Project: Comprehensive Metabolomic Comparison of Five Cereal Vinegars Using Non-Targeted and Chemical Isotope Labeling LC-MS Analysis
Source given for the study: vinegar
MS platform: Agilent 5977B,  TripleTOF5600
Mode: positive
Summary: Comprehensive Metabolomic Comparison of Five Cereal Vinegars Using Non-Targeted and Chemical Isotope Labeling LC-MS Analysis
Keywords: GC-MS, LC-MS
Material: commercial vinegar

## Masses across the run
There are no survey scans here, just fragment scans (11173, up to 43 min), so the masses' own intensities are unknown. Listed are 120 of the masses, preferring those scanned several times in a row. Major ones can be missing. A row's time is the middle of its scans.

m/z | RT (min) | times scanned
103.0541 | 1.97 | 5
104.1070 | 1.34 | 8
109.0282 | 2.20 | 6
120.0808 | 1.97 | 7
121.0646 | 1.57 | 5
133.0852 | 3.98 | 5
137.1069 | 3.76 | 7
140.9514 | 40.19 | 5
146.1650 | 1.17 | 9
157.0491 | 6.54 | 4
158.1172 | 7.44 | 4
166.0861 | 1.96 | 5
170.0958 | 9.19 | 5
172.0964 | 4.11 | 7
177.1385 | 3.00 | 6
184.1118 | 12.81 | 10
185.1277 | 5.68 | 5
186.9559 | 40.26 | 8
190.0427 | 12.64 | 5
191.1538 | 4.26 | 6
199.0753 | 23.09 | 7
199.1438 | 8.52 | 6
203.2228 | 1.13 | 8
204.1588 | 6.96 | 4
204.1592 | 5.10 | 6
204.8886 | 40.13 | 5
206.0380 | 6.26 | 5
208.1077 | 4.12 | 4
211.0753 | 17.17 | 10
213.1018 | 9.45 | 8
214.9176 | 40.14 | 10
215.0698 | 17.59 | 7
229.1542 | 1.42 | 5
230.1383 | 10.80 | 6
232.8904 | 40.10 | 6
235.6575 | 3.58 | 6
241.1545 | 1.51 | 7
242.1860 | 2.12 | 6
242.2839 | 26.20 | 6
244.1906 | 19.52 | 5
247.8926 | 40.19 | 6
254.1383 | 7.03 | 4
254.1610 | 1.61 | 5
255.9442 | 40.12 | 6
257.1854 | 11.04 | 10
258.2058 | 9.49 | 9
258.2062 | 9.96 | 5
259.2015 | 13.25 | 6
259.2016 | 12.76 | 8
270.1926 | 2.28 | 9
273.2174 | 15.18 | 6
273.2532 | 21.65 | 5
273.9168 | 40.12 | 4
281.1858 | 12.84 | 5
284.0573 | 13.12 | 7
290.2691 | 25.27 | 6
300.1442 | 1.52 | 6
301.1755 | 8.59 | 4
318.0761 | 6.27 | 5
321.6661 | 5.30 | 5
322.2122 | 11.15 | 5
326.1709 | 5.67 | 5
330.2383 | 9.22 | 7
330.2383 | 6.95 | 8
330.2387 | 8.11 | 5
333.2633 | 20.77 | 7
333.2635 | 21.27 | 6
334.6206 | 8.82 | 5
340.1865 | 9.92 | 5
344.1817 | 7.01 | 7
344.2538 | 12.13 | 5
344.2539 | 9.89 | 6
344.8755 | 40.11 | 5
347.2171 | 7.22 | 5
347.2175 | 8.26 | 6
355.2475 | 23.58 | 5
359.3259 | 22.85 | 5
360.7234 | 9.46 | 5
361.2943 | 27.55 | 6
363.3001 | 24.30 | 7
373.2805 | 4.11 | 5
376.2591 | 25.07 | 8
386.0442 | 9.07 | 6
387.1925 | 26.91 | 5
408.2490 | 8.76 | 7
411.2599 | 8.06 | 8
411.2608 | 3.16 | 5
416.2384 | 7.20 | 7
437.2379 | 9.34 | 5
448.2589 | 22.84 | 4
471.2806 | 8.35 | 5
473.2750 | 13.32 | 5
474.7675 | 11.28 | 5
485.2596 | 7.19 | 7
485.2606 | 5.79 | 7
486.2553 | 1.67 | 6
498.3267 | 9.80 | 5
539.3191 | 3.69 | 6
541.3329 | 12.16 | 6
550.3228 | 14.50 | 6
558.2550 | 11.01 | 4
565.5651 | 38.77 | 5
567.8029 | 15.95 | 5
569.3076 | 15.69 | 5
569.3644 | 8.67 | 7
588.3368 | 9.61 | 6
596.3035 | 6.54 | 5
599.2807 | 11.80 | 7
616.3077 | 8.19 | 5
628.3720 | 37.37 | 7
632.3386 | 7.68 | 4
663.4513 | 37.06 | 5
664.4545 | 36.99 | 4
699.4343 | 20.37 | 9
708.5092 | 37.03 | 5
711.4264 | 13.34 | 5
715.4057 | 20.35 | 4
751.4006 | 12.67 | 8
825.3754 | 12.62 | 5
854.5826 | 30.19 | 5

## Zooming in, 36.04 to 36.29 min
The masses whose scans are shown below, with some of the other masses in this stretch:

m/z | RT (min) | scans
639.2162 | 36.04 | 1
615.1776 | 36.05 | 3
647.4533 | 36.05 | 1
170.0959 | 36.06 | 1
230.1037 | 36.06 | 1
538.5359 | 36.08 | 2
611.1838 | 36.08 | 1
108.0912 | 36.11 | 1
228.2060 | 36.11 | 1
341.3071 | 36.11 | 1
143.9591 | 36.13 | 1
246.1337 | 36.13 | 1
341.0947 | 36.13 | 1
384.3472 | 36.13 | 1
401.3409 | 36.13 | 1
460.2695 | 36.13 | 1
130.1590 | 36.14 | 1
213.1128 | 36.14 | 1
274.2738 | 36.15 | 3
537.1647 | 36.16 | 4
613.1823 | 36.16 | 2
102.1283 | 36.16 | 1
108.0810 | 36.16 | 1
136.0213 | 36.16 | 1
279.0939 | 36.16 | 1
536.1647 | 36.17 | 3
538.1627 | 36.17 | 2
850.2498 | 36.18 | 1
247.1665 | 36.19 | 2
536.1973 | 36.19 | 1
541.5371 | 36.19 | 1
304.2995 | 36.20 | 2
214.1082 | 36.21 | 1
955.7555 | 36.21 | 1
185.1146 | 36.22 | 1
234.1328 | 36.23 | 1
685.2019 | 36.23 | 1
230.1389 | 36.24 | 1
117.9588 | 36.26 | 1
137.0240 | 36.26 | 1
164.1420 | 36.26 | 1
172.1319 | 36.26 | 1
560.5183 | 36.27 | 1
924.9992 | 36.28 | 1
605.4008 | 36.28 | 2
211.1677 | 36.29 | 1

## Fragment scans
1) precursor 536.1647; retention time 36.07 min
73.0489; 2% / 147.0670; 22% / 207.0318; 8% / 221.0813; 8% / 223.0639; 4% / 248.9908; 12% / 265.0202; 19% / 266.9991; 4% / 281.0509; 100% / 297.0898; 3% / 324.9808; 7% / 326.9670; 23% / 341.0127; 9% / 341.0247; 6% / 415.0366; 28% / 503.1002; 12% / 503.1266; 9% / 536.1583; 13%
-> Reads as siloxane background ion.

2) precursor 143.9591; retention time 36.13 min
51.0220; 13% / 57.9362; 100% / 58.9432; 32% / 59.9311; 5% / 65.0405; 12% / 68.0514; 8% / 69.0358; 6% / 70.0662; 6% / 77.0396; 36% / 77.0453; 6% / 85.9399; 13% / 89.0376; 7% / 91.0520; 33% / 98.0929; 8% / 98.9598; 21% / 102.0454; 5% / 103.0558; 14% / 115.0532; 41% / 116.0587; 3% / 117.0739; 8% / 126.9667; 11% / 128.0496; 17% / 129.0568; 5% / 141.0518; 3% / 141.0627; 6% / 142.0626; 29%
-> Not annotated.

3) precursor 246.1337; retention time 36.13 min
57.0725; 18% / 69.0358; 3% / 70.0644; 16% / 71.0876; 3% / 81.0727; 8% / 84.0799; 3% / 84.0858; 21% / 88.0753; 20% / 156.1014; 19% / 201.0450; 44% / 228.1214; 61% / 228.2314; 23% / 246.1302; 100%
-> Fragments with one fitting formula: 88.0753 C4H10NO+, 70.0644 C4H8N+. Possible markers: 70.0644 (proline immonium).

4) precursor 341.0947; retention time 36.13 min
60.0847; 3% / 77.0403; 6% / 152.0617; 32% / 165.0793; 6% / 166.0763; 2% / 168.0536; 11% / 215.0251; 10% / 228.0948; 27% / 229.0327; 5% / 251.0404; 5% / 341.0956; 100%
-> Tentative composition C19H18O4P+.
Possible structures for C19H17O4P [M+H]+ (probability):
  (4-methylphenyl) diphenyl phosphate, Cc1ccc(OP(=O)(Oc2ccccc2)Oc2ccccc2)cc1, p=0.23
  Diphenylcresyl phosphate, Cc1ccccc1OP(=O)(Oc1ccccc1)Oc1ccccc1, p=0.18
  not listed, p=0.59

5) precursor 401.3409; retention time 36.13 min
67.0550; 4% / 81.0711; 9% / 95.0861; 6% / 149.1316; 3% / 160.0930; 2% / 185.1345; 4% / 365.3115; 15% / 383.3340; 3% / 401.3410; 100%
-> The ion is C27H45O2+. Likely class: Steroids and steroid derivatives.

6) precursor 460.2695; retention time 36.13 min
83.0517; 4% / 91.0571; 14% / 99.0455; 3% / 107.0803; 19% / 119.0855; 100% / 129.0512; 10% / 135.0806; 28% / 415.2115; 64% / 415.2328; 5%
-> Tentative composition C26H38NO6+.

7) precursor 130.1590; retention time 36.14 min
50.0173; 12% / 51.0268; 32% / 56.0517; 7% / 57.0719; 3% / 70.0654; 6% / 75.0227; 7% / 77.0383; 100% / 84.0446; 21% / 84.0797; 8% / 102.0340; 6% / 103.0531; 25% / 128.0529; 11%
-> The ion is C8H20N+. Much of the strong signal is not assigned to this ion.

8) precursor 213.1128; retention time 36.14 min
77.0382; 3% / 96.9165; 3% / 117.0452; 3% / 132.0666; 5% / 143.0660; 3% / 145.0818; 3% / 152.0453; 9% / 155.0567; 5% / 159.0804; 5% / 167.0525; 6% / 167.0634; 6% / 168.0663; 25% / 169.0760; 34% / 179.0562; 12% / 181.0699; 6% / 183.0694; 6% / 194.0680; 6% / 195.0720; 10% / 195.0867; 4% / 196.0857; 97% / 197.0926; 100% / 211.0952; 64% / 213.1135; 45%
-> Likely formula C12H12N4 ([M+H]+, ion C12H13N4+).

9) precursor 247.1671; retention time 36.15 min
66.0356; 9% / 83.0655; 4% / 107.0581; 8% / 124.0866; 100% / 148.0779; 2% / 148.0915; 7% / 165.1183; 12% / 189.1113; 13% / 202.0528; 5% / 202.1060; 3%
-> Tentative composition C12H19N6+. This spectrum alone may not be enough to confirm it.

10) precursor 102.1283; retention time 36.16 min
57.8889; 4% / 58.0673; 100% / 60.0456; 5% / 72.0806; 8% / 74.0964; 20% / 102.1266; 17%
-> Precursor loses C2H4 to 74.0964. Fragments with one fitting formula: 74.0964 C4H12N+, 72.0806 C4H10N+.

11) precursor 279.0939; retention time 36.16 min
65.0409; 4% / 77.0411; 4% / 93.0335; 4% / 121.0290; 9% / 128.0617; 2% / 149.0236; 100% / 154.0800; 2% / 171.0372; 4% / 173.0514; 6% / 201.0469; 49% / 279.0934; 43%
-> The ion is C18H16OP+. Much of the strong signal is not assigned to this ion.

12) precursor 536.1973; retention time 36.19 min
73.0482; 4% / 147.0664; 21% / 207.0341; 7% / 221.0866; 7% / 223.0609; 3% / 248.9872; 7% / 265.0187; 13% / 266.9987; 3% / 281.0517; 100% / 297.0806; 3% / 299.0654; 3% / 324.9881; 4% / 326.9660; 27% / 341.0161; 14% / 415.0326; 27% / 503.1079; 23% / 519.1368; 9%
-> Reads as siloxane background ion.

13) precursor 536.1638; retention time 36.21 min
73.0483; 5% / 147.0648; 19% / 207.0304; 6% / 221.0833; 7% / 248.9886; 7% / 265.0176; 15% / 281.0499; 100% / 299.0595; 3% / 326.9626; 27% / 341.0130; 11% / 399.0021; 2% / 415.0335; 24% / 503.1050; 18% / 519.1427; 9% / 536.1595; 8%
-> Reads as siloxane background ion.

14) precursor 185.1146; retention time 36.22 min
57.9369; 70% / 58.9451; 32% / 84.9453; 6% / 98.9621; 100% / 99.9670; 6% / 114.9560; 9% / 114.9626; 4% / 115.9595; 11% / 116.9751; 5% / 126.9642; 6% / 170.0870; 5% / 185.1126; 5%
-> Reads as inorganic or metal-containing ion.

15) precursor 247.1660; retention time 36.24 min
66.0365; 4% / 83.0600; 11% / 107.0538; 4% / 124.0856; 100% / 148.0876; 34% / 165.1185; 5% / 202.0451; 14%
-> Tentative composition C12H19N6+. This spectrum alone may not be enough to confirm it.

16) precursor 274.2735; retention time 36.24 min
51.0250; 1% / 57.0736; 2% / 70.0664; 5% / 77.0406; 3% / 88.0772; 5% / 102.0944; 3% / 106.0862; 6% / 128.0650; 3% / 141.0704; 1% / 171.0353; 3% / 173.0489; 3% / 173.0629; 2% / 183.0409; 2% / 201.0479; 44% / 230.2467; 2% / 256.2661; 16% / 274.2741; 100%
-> Likely formula C16H32O2 ([M+NH4]+, ion C16H36NO2+).

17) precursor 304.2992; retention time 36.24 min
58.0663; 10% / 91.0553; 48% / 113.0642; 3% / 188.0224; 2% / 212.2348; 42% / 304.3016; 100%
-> Benzododecinium, CCCCCCCCCCCC[N+](C)(C)Cc1ccccc1 or a close isomer (C21H38N, [M]+). Likely class: Benzene and substituted derivatives.

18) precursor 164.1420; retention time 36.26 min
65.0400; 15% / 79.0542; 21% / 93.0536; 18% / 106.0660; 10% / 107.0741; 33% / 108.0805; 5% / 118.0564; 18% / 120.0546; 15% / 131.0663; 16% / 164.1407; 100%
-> Precursor loses C4H8 to 108.0805. Fragments with one fitting formula: 108.0805 C7H10N+, 79.0542 C6H7+.

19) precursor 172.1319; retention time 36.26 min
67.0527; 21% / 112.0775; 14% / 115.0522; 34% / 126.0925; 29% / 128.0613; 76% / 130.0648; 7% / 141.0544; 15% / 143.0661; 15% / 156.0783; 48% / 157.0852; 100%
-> Fragments with one fitting formula: 126.0925 C7H12NO+.

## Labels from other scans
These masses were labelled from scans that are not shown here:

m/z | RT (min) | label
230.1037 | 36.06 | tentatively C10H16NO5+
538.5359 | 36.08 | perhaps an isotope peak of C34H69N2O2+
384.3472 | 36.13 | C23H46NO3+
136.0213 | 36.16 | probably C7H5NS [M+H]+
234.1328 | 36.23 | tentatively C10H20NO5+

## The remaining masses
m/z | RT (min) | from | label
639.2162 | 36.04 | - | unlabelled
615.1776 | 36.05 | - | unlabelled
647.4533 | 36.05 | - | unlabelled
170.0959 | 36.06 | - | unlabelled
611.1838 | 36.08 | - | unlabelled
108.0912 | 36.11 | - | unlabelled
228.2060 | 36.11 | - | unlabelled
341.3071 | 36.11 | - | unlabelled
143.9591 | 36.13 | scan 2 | unlabelled
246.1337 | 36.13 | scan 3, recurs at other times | unlabelled (perhaps background, or a peak's tail)
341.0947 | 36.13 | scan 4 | tentatively C19H18O4P+
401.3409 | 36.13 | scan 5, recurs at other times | C27H45O2+ (perhaps background, or a peak's tail)
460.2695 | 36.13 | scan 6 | tentatively C26H38NO6+
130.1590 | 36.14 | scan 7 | probably C8H20N+ (the spectrum may be mixed)
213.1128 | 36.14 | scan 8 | probably C12H12N4 [M+H]+
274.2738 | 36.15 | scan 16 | probably C16H32O2 [M+NH4]+
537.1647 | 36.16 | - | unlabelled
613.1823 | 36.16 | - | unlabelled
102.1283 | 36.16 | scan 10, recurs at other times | unlabelled (perhaps background, or a peak's tail)
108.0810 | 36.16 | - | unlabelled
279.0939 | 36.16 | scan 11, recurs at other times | probably C18H16OP+ (the spectrum may be mixed) (perhaps background, or a peak's tail)
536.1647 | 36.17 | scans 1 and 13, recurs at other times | probably a siloxane background ion (perhaps background, or a peak's tail)
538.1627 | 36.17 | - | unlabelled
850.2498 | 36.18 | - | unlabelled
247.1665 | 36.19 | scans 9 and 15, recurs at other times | tentatively C12H19N6+ (perhaps background, or a peak's tail)
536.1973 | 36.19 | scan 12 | probably a siloxane background ion
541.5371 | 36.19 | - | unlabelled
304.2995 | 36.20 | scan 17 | Benzododecinium or an isomer, C21H38N [M]+, usually a lab contaminant
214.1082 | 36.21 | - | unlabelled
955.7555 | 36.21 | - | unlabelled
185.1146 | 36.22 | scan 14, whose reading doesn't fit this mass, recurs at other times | unlabelled (perhaps background, or a peak's tail)
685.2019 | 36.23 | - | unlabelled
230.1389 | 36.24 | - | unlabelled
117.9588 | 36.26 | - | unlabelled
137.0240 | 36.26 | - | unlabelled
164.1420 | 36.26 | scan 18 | unlabelled
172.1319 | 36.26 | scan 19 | unlabelled
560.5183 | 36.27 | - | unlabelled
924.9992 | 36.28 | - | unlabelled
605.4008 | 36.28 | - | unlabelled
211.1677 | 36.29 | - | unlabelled